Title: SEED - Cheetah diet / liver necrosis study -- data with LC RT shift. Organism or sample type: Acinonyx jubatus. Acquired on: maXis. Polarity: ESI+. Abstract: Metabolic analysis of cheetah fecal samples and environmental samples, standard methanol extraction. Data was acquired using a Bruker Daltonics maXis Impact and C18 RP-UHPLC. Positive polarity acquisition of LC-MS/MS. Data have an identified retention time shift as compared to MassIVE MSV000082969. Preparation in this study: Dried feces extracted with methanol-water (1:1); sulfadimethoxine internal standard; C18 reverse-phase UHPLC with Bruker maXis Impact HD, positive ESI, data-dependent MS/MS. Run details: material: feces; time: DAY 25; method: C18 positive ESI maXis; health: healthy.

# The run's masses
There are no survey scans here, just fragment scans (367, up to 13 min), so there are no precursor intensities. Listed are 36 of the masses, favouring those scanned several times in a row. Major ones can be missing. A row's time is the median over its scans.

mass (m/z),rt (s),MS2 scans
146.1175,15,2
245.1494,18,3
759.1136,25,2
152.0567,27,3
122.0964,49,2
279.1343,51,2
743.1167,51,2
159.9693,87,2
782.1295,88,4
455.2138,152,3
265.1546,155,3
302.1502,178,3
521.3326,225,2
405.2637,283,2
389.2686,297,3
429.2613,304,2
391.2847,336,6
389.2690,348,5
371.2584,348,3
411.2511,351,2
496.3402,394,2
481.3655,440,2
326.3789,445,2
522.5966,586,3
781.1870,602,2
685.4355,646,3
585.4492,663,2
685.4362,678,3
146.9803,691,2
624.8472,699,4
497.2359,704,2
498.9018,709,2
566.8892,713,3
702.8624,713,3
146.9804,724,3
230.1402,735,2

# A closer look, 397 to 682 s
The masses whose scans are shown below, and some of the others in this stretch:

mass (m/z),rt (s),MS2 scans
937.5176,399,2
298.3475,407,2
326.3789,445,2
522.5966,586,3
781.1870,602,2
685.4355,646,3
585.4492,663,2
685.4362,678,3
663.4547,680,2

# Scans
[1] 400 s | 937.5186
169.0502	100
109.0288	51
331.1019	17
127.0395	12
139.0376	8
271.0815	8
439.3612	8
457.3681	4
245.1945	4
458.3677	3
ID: Composition C49H77O17+; not identified further. (p = 0.94). Likely class: Prenol lipids.
Assigned peaks: 109.0288: C6H5O2+ | 127.0395: C6H7O3+ | 169.0502: C8H9O4+ | 271.0815: C12H15O7+ | 331.1019: C14H19O9+ | 457.3681: C30H49O3+

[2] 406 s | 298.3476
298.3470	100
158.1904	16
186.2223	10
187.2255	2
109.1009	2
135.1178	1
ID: Composition C20H44N+; not identified further. (p = 1.00).
Assigned peaks: 158.1904: C10H24N+ | 186.2223: C12H28N+ | 298.3470: C20H44N+ (precursor)

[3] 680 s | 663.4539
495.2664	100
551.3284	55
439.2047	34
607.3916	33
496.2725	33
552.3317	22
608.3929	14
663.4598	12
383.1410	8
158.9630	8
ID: C42H63O4P, seen as [M+H]+. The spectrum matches Tris(2,4-di-tert-butylphenyl)phosphate, CC(C)(C)c1cc(C(C)(C)C)ccc1OP(=O)(Oc1ccc(C(C)(C)C)cc1C(C)(C)C)Oc1ccc(C(C)(C)C)cc1C(C)(C)C (MSI level 2).
Assigned peaks: 383.1410: C22H24O4P+ | 439.2047: C26H32O4P+ | 495.2664: C30H40O4P+ | 551.3284: C34H48O4P+ | 607.3916: C38H56O4P+ (loss of C4H8) | 663.4598: C42H64O4P+ (precursor)

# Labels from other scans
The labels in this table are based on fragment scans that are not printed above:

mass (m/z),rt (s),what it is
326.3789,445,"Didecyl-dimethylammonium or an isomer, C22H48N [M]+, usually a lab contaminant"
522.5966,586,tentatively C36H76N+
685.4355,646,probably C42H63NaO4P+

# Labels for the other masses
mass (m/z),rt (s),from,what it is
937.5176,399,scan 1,C49H77O17+
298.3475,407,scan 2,C20H44N+
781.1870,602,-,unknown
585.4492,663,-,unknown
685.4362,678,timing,"probably [M+Na]+ of the molecule that gives 663.4547 (putatively Tris(2,4-di-tert-butylphenyl)phosphate), usually a lab contaminant"
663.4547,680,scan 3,"putatively Tris(2,4-di-tert-butylphenyl)phosphate, C42H63O4P [M+H]+, usually a lab contaminant"

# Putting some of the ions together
- At 680 s, 2 masses probably come from one molecule, putatively Tris(2,4-di-tert-butylphenyl)phosphate (C42H63O4P), usually a lab contaminant: 663.4547 [M+H]+ and 685.4362 [M+Na]+.